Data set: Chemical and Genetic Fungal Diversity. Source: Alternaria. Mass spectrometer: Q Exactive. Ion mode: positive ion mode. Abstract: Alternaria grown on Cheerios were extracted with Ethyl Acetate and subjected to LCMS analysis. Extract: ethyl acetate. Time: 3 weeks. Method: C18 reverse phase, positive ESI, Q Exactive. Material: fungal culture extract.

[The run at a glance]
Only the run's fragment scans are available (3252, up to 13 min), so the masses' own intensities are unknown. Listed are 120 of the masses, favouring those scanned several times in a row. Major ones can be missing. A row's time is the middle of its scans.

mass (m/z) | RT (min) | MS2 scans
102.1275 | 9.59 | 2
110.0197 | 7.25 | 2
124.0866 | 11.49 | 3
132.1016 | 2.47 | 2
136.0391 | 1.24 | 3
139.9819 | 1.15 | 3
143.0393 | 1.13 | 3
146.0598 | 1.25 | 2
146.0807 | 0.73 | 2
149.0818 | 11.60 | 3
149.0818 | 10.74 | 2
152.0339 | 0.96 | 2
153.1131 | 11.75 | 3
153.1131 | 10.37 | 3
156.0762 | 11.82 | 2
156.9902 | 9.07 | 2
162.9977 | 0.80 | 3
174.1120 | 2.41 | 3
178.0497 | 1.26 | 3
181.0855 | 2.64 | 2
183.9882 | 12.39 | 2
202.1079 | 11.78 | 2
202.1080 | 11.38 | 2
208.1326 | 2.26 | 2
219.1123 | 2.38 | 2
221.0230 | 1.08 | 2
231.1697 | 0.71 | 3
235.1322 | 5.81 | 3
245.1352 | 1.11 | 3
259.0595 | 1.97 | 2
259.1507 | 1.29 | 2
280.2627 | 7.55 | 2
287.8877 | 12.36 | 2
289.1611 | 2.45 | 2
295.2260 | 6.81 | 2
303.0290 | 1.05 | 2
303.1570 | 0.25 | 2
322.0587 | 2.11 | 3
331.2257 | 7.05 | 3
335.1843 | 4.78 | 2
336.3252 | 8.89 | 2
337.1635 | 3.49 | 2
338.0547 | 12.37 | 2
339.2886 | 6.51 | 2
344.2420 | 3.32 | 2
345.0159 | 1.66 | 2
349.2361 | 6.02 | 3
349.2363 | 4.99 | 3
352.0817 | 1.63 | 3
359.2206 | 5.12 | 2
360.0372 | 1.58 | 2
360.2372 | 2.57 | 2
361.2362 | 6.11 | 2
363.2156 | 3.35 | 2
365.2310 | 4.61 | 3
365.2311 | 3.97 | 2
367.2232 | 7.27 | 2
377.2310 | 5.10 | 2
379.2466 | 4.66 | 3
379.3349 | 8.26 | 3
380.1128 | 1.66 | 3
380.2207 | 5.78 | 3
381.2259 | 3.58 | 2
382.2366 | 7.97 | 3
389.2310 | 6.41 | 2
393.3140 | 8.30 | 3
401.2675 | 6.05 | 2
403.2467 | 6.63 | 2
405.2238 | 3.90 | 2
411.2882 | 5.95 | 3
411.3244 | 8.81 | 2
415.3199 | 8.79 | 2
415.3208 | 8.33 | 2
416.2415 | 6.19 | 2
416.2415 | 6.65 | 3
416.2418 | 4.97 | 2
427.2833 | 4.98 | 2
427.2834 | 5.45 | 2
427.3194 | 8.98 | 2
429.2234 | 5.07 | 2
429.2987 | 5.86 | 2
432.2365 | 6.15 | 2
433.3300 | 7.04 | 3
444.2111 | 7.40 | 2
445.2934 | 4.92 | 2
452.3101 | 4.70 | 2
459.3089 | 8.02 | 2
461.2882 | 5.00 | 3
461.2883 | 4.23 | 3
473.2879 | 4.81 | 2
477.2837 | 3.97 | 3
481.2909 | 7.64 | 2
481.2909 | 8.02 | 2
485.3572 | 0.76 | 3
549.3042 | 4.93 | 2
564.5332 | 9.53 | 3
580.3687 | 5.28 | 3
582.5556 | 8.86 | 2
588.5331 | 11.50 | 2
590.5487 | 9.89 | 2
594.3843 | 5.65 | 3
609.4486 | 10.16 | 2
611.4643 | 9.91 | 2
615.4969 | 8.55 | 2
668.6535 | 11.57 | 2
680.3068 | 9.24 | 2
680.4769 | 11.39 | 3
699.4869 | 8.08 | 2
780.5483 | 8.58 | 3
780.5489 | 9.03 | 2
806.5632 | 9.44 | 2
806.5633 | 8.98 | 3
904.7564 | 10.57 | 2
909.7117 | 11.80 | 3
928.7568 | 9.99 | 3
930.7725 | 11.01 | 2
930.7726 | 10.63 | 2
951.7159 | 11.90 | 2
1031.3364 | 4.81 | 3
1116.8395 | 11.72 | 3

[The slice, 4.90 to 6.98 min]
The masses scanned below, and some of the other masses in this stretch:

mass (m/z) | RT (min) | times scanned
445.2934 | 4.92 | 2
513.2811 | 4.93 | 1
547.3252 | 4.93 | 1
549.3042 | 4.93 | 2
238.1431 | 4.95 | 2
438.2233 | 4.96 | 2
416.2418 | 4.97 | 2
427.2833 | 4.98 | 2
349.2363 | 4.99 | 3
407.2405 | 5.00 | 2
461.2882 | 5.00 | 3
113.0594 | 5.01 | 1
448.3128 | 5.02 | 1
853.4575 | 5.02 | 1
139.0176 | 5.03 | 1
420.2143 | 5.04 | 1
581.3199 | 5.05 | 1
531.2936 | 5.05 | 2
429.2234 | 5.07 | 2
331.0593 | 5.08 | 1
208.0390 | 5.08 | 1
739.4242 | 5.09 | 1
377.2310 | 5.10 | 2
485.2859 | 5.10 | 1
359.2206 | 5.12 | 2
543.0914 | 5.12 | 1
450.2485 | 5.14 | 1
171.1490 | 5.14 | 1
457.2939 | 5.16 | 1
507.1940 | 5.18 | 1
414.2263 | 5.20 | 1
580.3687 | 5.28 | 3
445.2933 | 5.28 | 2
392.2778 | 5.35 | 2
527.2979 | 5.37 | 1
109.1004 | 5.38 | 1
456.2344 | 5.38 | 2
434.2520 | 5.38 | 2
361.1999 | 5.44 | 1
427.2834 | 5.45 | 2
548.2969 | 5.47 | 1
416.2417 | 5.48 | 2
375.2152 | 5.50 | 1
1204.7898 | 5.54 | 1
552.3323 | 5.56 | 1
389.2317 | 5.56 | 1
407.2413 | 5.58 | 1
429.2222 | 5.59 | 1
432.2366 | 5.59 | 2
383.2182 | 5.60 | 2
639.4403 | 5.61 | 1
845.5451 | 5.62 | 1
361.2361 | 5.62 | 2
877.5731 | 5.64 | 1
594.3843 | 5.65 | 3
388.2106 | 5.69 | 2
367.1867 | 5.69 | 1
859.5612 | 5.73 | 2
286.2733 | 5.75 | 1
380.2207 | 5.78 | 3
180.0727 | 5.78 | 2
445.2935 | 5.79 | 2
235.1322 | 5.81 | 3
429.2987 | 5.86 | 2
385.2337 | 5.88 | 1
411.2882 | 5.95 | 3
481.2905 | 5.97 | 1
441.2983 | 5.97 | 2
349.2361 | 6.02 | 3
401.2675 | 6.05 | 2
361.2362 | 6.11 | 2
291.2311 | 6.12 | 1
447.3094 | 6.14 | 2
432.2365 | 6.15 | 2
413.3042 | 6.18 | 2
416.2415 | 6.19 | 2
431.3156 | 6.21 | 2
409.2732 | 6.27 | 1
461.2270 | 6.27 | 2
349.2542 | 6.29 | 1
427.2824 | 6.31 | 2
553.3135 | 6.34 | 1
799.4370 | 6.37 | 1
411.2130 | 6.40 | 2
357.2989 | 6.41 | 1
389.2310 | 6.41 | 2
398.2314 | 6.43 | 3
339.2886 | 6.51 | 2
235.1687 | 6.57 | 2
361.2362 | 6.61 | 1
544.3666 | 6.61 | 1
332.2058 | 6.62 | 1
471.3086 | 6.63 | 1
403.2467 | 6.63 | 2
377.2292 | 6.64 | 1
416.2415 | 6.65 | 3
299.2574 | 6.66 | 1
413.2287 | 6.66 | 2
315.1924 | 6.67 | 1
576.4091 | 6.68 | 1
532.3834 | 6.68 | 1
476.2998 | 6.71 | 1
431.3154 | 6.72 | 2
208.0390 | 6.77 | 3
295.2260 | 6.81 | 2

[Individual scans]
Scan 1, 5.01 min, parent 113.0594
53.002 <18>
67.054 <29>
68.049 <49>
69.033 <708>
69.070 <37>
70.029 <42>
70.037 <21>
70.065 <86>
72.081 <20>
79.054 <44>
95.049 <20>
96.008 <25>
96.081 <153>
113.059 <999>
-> Low-mass fragments fit 79.054 C6H7+, 70.029 C3H4NO+, 69.070 C5H9+, 69.033 C4H5O+, 68.049 C4H6N+.

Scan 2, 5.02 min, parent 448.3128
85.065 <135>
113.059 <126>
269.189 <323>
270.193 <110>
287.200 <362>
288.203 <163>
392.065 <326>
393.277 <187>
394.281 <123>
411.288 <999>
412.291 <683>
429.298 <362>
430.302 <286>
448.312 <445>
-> Composition C27H43O5+; not identified further. What was isolated is the M+1 isotope of that ion.

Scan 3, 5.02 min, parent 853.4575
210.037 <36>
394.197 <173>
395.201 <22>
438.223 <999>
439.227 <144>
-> Best ion formula, uncertain: C48H66N2NaO10+. This ion alone may not settle the call.
Peak assignments:
438.223 C24H33NNaO5+
394.197 C22H29NNaO4+

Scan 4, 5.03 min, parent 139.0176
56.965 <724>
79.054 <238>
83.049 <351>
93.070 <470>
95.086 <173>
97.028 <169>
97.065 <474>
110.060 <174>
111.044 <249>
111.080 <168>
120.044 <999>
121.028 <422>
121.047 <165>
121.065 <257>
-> Reads as calcium adduct ion (CaC4H7N2O+). This scan alone may not settle the call.

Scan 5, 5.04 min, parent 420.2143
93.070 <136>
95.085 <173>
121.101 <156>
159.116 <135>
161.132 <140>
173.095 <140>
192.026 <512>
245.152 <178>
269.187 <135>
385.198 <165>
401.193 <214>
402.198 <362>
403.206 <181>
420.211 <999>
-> Best ion formula, uncertain: C24H31NNaO4+. This ion alone may not settle the call.
Peak assignments:
420.211 C24H31NNaO4+ (precursor)
269.187 C17H26NaO+
192.026 C7H7NNaO4+
173.095 C12H13O+
161.132 C12H17+
159.116 C12H15+
121.101 C9H13+
95.085 C7H11+
93.070 C7H9+

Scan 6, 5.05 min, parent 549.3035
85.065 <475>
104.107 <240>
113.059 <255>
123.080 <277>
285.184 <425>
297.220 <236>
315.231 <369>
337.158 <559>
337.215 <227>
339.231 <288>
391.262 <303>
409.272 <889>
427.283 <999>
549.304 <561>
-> C30H45O9+; most likely C30H44O9 as [M+H]+. No structure assigned.
Peak assignments:
549.304 C30H45O9+ (precursor)
427.283 C27H39O4+
409.272 C27H37O3+
391.262 C27H35O2+
339.231 C23H31O2+
337.215 C23H29O2+
315.231 C21H31O2+
297.220 C21H29O+
285.184 C19H25O2+
123.080 C8H11O+
113.059 C6H9O2+
85.065 C5H9O+

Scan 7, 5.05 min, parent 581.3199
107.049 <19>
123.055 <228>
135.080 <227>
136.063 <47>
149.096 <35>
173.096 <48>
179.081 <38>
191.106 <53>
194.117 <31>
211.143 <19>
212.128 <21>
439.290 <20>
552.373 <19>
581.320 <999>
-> C33H45N2O7+; most likely C33H45N2O7 as [M]+. No structure assigned. Class: Benzene and substituted derivatives.
Peak assignments:
581.320 C33H45N2O7+ (precursor)
212.128 C11H18NO3+
211.143 C11H19N2O2+
194.117 C11H16NO2+
191.106 C12H15O2+
179.081 C9H11N2O2+
173.096 C12H13O+
149.096 C10H13O+
136.063 C7H8N2O+•
135.080 C9H11O+
123.055 C6H7N2O+
107.049 C7H7O+

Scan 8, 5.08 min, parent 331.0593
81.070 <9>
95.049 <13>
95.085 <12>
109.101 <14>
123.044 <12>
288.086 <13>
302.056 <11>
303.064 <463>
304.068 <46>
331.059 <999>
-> Best ion formula, uncertain: C20H11O5+.
Candidates for C20H10O5 [M+H]+, with the chance of each:
O=C1C(O)=c2c(c3ccc(=O)c4c(O)ccc2c4-3)-c2cccc(O)c21 (0.25)
something else (0.75)
Peak assignments:
331.059 C20H11O5+ (precursor)
303.064 C19H11O4+

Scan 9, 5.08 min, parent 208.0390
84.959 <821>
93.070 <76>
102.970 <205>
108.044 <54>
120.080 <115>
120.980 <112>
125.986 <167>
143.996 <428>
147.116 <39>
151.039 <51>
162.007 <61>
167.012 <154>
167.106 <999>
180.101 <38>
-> Reads as calcium adduct ion (CaC7H10N3O2+).

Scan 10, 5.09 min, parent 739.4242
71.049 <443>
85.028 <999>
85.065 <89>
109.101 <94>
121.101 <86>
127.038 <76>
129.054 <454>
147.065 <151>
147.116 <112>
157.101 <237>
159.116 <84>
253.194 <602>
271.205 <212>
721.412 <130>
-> Tentatively CC1OC(OC2C(OC3CCC4(C)C(=CCC5C4CCC4(C)C5CC5OC6(CCC(CO)CO6)C(C)C54)C3)OC(CO)C(O)C2O)C(O)C(O)C1O or a related isomer (C39H62O13, [M+H]+).
Peak assignments:
721.412 C39H61O12+
271.205 C19H27O+
253.194 C19H25+
159.116 C12H15+
157.101 C12H13+
147.116 C11H15+
147.065 C6H11O4+
129.054 C6H9O3+
127.038 C6H7O3+
121.101 C9H13+
109.101 C8H13+
85.065 C5H9O+
85.028 C4H5O2+
71.049 C4H7O+

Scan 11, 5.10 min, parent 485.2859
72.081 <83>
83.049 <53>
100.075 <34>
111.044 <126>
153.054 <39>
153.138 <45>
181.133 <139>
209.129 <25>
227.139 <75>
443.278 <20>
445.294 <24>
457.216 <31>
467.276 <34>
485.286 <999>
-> Composition C27H42NaO6+; not identified further. This scan alone may not settle the call.

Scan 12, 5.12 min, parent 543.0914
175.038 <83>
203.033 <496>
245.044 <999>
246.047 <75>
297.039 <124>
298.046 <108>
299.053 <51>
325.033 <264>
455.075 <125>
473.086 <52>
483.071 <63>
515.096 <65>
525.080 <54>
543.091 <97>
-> C29H19O11+; most likely C29H18O11 as [M+H]+. No structure assigned.
Peak assignments:
543.091 C29H19O11+ (precursor)
525.080 C29H17O10+
515.096 C28H19O10+
483.071 C27H15O9+
473.086 C26H17O9+
455.075 C26H15O8+
325.033 C17H9O7+
299.053 C16H11O6+
298.046 C16H10O6+•
297.039 C16H9O6+
245.044 C13H9O5+
203.033 C11H7O4+
175.038 C10H7O3+

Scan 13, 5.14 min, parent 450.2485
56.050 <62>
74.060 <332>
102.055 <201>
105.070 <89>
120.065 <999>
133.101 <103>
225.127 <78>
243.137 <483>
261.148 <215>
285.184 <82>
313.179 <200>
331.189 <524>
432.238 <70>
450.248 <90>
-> C24H36NO7+; most likely C24H35NO7 as [M+H]+. No structure assigned. This scan alone may not settle the call.
Peak assignments:
450.248 C24H36NO7+ (precursor)
432.238 C24H34NO6+
331.189 C20H27O4+
313.179 C20H25O3+
285.184 C19H25O2+
261.148 C16H21O3+
243.137 C16H19O2+
225.127 C16H17O+
133.101 C10H13+
120.065 C4H10NO3+
105.070 C8H9+
102.055 C4H8NO2+
74.060 C3H8NO+
56.050 C3H6N+

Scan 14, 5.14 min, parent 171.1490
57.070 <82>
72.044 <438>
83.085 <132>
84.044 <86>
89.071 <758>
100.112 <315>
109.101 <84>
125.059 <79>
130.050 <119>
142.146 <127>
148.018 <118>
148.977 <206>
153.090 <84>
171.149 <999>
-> C9H19N2O+; most likely C9H18N2O as [M+H]+. No structure assigned.
Peak assignments:
171.149 C9H19N2O+ (precursor)
109.101 C8H13+
100.112 C6H14N+
89.071 C3H9N2O+
84.044 C4H6NO+
83.085 C6H11+
72.044 C3H6NO+
57.070 C4H9+

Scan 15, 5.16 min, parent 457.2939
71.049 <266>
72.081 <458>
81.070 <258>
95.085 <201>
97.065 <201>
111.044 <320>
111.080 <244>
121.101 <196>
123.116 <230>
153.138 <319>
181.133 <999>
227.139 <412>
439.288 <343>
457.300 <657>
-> Low-mass fragments fit 153.138 C9H17N2+, 123.116 C9H15+, 121.101 C9H13+, 111.080 C7H11O+, 111.044 C6H7O2+, 97.065 C6H9O+, 95.085 C7H11+, 81.070 C6H9+, 72.081 C4H10N+, 71.049 C4H7O+.

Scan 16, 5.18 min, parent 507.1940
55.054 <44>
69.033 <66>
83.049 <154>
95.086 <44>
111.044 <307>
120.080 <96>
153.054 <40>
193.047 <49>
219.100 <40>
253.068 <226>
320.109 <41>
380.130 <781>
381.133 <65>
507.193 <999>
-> Low-mass fragments fit 153.054 C8H9O3+, 120.080 C8H10N+, 111.044 C6H7O2+, 95.086 C7H11+, 83.049 C5H7O+, 69.033 C4H5O+, 55.054 C4H7+. Tentative formulas, best first: C22H32N2NaO10+, score 0.23.

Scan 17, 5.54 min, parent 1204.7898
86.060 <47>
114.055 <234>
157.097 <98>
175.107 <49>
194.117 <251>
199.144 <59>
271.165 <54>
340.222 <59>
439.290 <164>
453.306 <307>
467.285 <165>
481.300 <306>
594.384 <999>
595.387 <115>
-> C60H106N11O14+; most likely C30H51N5O7 as [2M+NH4]+. No structure assigned. This ion alone may not settle the call.
Peak assignments:
340.222 C17H30N3O4+
271.165 C13H23N2O4+
199.144 C10H19N2O2+
194.117 C11H16NO2+
175.107 C7H15N2O3+
157.097 C7H13N2O2+
114.055 C5H8NO2+
86.060 C4H8NO+

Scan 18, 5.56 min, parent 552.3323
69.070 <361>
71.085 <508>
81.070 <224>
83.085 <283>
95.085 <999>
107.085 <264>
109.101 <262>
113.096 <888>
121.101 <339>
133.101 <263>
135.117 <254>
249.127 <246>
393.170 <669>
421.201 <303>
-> Low-mass fragments fit 135.117 C10H15+, 133.101 C10H13+, 121.101 C9H13+, 113.096 C7H13O+, 109.101 C8H13+, 107.085 C8H11+, 95.085 C7H11+, 83.085 C6H11+, 81.070 C6H9+, 71.085 C5H11+, 69.070 C5H9+. Tentative formulas, best first: C33H46NO6+, score 0.15.

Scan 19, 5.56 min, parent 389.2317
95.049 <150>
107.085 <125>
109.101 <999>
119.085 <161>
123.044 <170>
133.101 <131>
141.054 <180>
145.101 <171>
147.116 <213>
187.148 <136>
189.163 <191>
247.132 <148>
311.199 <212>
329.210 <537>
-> C23H33O5+; most likely C23H32O5 as [M+H]+. No structure assigned. Class: Prenol lipids.
Peak assignments:
329.210 C21H29O3+
311.199 C21H27O2+
247.132 C15H19O3+
189.163 C14H21+
187.148 C14H19+
147.116 C11H15+
145.101 C11H13+
141.054 C7H9O3+
133.101 C10H13+
123.044 C7H7O2+
119.085 C9H11+
109.101 C8H13+
107.085 C8H11+
95.049 C6H7O+

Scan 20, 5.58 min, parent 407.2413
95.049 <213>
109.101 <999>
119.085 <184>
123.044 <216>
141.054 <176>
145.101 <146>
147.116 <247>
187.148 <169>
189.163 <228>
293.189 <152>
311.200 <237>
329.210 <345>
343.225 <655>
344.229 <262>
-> C23H35O6+; most likely C23H34O6 as [M+H]+. No structure assigned.
Peak assignments:
343.225 C22H31O3+
329.210 C21H29O3+
311.200 C21H27O2+
293.189 C21H25O+
189.163 C14H21+
187.148 C14H19+
147.116 C11H15+
145.101 C11H13+
141.054 C7H9O3+
123.044 C7H7O2+
119.085 C9H11+
109.101 C8H13+
95.049 C6H7O+

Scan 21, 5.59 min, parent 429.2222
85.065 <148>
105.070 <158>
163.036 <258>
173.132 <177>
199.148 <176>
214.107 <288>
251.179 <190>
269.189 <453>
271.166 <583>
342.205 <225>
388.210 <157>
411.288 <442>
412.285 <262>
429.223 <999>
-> Comes out with scan 20, and together they fit one molecule, C23H34O6, as [M+H]+ there and [M+Na]+ here. The ion is then C23H34NaO6+.
Peak assignments:
429.223 C23H34NaO6+ (precursor)
271.166 C16H24NaO2+
269.189 C19H25O+
251.179 C19H23+
199.148 C15H19+
173.132 C13H17+
163.036 C7H8NaO3+
105.070 C8H9+
85.065 C5H9O+

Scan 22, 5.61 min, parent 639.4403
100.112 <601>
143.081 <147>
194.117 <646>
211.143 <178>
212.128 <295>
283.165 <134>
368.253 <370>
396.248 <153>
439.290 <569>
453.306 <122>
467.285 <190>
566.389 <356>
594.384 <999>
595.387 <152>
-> Precursor loses C2H7N to 594.384. Low-mass fragments fit 143.081 C6H11N2O2+, 100.112 C6H14N+.

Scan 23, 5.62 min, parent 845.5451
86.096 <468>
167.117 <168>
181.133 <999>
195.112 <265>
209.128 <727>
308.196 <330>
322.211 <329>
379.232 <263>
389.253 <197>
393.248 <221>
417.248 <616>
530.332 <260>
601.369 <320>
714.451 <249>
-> Low-mass fragments fit 167.117 C9H15N2O+, 86.096 C5H12N+. Often a marker: 86.096 (leucine or isoleucine immonium); isomers are possible.

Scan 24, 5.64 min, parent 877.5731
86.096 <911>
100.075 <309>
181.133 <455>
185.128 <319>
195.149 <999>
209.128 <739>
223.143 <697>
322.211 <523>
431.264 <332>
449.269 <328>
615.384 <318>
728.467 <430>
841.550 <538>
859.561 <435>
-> Precursor loses H2O to 859.561. Low-mass fragments fit 100.075 C5H10NO+, 86.096 C5H12N+. Often a marker: 86.096 (leucine or isoleucine immonium); isomers are possible.

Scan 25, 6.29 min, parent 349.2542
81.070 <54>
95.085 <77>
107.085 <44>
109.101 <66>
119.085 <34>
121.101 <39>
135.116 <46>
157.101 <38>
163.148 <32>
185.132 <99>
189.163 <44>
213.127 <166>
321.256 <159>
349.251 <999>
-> Low-mass fragments fit 163.148 C12H19+, 135.116 C10H15+, 121.101 C9H13+, 119.085 C9H11+, 109.101 C8H13+, 107.085 C8H11+, 95.085 C7H11+, 81.070 C6H9+.

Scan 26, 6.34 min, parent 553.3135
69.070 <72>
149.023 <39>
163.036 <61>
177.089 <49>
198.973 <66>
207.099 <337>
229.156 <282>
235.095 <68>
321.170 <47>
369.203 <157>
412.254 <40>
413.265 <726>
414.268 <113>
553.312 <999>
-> Low-mass fragments fit 69.070 C5H9+.

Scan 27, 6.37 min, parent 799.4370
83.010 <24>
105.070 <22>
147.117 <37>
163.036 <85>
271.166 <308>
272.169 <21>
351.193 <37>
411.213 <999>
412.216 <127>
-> C46H64NaO10+; most likely C23H32O5 as [2M+Na]+. No structure assigned. Class: Prenol lipids. This ion alone may not settle the call.
Peak assignments:
411.213 C23H32NaO5+
271.166 C16H24NaO2+
163.036 C7H8NaO3+

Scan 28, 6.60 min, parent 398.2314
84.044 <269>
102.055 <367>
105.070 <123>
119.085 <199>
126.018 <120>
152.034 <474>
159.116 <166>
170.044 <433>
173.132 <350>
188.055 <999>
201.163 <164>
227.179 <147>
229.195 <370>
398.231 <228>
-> C24H32NO4+; most likely C24H31NO4 as [M+H]+. No structure assigned.
Candidates for C24H31NO4 [M+H]+, with the chance of each:
Altercrasin E, CC=CC1C=C2C=CC3CC(C)CCC3C2(C)C(=O)C12C(=O)NC(C(C)O)C2=O (0.15)
CC=CC=CC1C=CC2CC(C)C=CC2C1(C)C(O)=C1C(=O)NC(C(C)O)C1=O (in silico) (0.10)
something else (0.75)
Peak assignments:
398.231 C24H32NO4+ (precursor)
229.195 C17H25+
227.179 C17H23+
201.163 C15H21+
173.132 C13H17+
170.044 C7H8NO4+
159.116 C12H15+
152.034 C7H6NO3+
126.018 C5H4NO3+
119.085 C9H11+
105.070 C8H9+
102.055 C4H8NO2+
84.044 C4H6NO+

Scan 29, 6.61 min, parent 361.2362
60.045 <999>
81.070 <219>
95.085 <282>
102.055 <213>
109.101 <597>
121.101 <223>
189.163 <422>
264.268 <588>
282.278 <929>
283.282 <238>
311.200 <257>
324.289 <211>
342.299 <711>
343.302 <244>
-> C22H33O4+; most likely C22H32O4 as [M+H]+. No structure assigned.
Candidates for C22H32O4 [M+H]+, with the chance of each:
Guignardone Y, COC1CC(O)C2=C(CC3C(C(C)=CCC=C(C)C)CCC3(C)O2)C1=O (0.18)
something else (0.82)
Peak assignments:
311.200 C21H27O2+
189.163 C14H21+
121.101 C9H13+
109.101 C8H13+
95.085 C7H11+
81.070 C6H9+

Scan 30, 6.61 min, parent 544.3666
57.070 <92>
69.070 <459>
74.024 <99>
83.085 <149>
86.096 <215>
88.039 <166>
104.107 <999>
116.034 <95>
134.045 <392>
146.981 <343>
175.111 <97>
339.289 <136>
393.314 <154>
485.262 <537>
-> Best ion formula, uncertain: C25H54NO11+. This spectrum alone may not be enough to confirm it.
Peak assignments:
175.111 C12H15O+
83.085 C6H11+
69.070 C5H9+
57.070 C4H9+

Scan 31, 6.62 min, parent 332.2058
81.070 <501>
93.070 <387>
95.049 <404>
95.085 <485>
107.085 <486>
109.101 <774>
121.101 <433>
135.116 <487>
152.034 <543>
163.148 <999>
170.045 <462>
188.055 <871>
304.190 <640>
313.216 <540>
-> Best ion formula, uncertain: C16H30NO6+. This spectrum alone may not be enough to confirm it.
Peak assignments:
188.055 C7H10NO5+
170.045 C7H8NO4+
163.148 C12H19+
152.034 C7H6NO3+
135.116 C10H15+
121.101 C9H13+
109.101 C8H13+
107.085 C8H11+
95.085 C7H11+
95.049 C6H7O+
93.070 C7H9+
81.070 C6H9+

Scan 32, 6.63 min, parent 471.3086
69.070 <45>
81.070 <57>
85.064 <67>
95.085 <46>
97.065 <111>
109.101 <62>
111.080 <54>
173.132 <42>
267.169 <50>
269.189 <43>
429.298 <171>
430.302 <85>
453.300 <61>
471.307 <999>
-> Composition C29H43O5+; not identified further. This scan alone may not settle the call.
Peak assignments:
471.307 C29H43O5+ (precursor)
453.300 C29H41O4+
429.298 C27H41O4+
269.189 C19H25O+
173.132 C13H17+
111.080 C7H11O+
109.101 C8H13+
97.065 C6H9O+
95.085 C7H11+
85.064 C5H9O+
81.070 C6H9+
69.070 C5H9+

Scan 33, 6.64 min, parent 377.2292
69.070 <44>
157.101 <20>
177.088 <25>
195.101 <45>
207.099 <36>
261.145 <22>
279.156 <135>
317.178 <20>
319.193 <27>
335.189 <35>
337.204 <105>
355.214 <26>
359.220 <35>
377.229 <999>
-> C20H34NaO5+; most likely C20H34O5 as [M+Na]+. No structure assigned.
Candidates for C20H34O5 [M+Na]+, with the chance of each:
CCC1OC(=O)C(C)=CC(C)C(O)C(C)CCC(=O)C(C)C(O)C1C (0.07)
CCC1OC(=O)C(C)C(O)C(C)C(O)C(C)CCC(=O)C(C)=CC1C (0.06)
something else (0.87)
Peak assignments:
377.229 C20H34NaO5+ (precursor)
279.156 C14H24NaO4+
261.145 C14H22NaO3+
207.099 C10H16NaO3+
195.101 C11H15O3+
177.088 C9H14NaO2+
157.101 C12H13+
69.070 C5H9+

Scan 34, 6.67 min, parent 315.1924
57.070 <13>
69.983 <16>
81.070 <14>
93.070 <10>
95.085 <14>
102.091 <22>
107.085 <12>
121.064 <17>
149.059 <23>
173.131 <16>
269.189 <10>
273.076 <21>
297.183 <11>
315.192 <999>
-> C18H28NaO3+; most likely C18H28O3 as [M+Na]+. No structure assigned.
Peak assignments:
315.192 C18H28NaO3+ (precursor)
149.059 C9H9O2+
121.064 C8H9O+
107.085 C8H11+
95.085 C7H11+
93.070 C7H9+
81.070 C6H9+
57.070 C4H9+

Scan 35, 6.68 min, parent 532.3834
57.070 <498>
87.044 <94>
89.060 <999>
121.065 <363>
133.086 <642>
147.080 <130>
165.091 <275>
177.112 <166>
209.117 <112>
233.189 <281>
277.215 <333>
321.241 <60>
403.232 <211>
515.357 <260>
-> Likely CC(C)(C)CC(C)(C)c1ccc(OCCOCCOCCOCCOCCOCCOCCO)cc1 (C28H50O8, [M+NH4]+). Class: Benzene and substituted derivatives.
Candidates for C28H50O8 [M+NH4]+, with the chance of each:
CC(C)(C)CC(C)(C)c1ccc(OCCOCCOCCOCCOCCOCCOCCO)cc1 (0.77)
something else (0.23)
Peak assignments:
515.357 C28H51O8+
403.232 C20H35O8+ from *c1ccc(OCCOCCOCCOCCOCCOCCOCCO)cc1
277.215 C18H29O2+ from *CCOCCOc1ccc(C(C)(C)CC(C)(C)C)cc1
233.189 C16H25O+ from *CCOc1ccc(C(C)(C)CC(C)(C)C)cc1
209.117 C12H17O3+
165.091 C10H13O2+
147.080 C10H11O+
121.065 C8H9O+
87.044 C4H7O2+
57.070 C4H9+ from *C(C)(C)C

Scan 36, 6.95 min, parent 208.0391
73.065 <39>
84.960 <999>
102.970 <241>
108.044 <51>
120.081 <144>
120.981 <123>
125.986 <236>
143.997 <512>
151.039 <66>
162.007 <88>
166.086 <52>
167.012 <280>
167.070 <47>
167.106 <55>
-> Reads as calcium adduct ion (CaC7H10N3O2+). This scan alone may not settle the call.

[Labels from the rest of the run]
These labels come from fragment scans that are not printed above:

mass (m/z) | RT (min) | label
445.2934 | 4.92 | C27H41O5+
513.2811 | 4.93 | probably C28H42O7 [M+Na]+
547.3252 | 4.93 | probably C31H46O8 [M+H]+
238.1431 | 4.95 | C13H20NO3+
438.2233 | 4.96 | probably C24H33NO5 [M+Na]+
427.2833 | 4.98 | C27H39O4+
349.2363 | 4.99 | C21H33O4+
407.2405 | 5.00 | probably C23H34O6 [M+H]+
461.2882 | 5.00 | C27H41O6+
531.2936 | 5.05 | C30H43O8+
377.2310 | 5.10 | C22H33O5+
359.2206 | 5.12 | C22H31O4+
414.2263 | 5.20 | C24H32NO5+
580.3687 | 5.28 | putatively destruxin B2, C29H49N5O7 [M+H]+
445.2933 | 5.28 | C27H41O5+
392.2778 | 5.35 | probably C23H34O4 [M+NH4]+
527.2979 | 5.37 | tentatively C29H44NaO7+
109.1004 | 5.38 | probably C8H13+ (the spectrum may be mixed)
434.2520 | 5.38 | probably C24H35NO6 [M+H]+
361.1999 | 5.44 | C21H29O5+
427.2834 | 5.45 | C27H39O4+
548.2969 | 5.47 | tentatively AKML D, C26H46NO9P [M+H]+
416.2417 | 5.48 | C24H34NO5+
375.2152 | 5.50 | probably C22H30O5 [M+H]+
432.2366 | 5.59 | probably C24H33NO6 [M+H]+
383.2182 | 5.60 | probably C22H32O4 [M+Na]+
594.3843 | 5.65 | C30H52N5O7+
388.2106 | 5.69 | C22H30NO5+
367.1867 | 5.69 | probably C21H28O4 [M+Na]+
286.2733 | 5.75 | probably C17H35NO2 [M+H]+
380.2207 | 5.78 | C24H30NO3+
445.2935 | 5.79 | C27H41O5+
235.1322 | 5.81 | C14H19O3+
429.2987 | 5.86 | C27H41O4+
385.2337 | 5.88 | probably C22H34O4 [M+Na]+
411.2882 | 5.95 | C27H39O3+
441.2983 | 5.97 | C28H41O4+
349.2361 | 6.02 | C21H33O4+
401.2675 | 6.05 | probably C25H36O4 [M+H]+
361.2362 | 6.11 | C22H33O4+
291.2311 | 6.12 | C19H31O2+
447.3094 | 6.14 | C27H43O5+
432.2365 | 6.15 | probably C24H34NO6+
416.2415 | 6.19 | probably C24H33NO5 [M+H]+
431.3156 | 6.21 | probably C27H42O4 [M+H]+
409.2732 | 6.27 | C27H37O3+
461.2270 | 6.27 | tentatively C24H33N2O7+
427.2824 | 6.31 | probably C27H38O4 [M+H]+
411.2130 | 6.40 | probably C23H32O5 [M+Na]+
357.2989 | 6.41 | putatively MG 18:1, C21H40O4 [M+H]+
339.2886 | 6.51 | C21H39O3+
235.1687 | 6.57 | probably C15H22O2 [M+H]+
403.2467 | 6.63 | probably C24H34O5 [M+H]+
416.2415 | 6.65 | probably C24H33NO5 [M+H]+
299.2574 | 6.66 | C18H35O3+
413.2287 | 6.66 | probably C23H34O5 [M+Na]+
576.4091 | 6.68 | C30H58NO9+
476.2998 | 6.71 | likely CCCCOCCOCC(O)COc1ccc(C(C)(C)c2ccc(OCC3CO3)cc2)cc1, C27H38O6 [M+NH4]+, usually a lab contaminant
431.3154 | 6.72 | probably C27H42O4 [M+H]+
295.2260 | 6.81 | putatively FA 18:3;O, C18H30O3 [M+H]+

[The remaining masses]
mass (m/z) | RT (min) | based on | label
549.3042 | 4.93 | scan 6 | probably C30H44O9 [M+H]+
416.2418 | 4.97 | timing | probably [M+H]+ of the molecule that gives 438.2233 (C24H33NO5)
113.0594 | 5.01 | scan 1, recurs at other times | unassigned (perhaps background, or a peak's tail)
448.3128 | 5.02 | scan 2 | perhaps an isotope peak of C27H43O5+
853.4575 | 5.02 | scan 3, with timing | probably [2M+Na]+ of the molecule that gives 438.2233 (C24H33NO5)
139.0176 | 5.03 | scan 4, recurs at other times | probably a calcium adduct ion (perhaps background, or a peak's tail)
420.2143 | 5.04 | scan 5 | tentatively C24H31NNaO4+
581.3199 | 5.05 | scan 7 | probably C33H45N2O7 [M]+
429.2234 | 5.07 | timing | probably [M+Na]+ of the molecule that gives 407.2405 (C23H34O6)
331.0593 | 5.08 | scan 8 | tentatively C20H11O5+
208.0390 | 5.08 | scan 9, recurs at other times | probably a calcium adduct ion (perhaps background, or a peak's tail)
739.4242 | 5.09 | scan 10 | tentatively CC1OC(OC2C(OC3CCC4(C)C(=CCC5C4CCC4(C)C5CC5OC6(CCC(CO)CO6)C(C)C54)C3)OC(CO)C(O)C2O)C(O)C(O)C1O or an isomer, C39H62O13 [M+H]+
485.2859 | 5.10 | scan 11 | probably C27H42NaO6+
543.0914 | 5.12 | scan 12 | probably C29H18O11 [M+H]+
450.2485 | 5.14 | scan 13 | probably C24H35NO7 [M+H]+
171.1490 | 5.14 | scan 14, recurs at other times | probably C9H18N2O [M+H]+ (perhaps background, or a peak's tail)
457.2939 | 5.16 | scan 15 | unassigned
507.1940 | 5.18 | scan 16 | unassigned
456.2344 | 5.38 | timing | probably [M+Na]+ of the molecule that gives 434.2520 (C24H35NO6)
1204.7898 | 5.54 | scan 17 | probably C30H51N5O7 [2M+NH4]+
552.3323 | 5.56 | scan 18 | unassigned
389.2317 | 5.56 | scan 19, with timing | probably [M+H-H2O]+ of the molecule that gives 407.2413 (C23H34O6)
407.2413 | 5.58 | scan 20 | probably C23H34O6 [M+H]+
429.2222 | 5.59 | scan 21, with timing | probably [M+Na]+ of the molecule that gives 407.2413 (C23H34O6)
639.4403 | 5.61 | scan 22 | unassigned
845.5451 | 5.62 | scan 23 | unassigned
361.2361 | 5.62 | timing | probably [M+H]+ of the molecule that gives 383.2182 (C22H32O4)
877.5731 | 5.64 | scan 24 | unassigned
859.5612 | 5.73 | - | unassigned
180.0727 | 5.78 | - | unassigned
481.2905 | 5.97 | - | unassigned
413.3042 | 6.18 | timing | probably [M+H-H2O]+ of the molecule that gives 431.3156 (C27H42O4)
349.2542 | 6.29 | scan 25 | unassigned
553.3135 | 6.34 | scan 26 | unassigned
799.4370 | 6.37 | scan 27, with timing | probably [2M+Na]+ of the molecule that gives 411.2130 (C23H32O5)
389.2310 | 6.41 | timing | probably [M+H]+ of the molecule that gives 411.2130 (C23H32O5)
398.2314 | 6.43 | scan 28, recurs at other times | probably C24H31NO4 [M+H]+ (perhaps background, or a peak's tail)
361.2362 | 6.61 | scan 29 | probably C22H32O4 [M+H]+
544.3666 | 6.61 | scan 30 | tentatively C25H54NO11+
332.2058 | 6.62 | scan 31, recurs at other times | tentatively C16H30NO6+ (perhaps background, or a peak's tail)
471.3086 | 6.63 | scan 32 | probably C29H43O5+
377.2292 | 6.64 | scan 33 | probably C20H34O5 [M+Na]+
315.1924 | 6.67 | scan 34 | probably C18H28O3 [M+Na]+
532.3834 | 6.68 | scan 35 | likely CC(C)(C)CC(C)(C)c1ccc(OCCOCCOCCOCCOCCOCCOCCO)cc1, C28H50O8 [M+NH4]+, usually a lab contaminant
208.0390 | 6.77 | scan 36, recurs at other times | probably a calcium adduct ion (perhaps background, or a peak's tail)

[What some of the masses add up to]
- At 4.96 min, 3 masses probably come from one molecule, C24H33NO5: 438.2233 [M+Na]+, 416.2418 [M+H]+ and 853.4575 [2M+Na]+.
- At 5.00 min, 2 masses probably come from one molecule, C23H34O6: 407.2405 [M+H]+ and 429.2234 [M+Na]+.
- At 5.38 min, 2 masses probably come from one molecule, C24H35NO6: 434.2520 [M+H]+ and 456.2344 [M+Na]+.
- At 5.58 min, 3 masses probably come from one molecule, C23H34O6: 407.2413 [M+H]+, 429.2222 [M+Na]+ and 389.2317 [M+H-H2O]+.
- At 5.60 min, 2 masses probably come from one molecule, C22H32O4: 383.2182 [M+Na]+ and 361.2361 [M+H]+.
- At 6.21 min, 2 masses probably come from one molecule, C27H42O4: 431.3156 [M+H]+ and 413.3042 [M+H-H2O]+.
- At 6.40 min, 3 masses probably come from one molecule, C23H32O5: 411.2130 [M+Na]+, 389.2310 [M+H]+ and 799.4370 [2M+Na]+.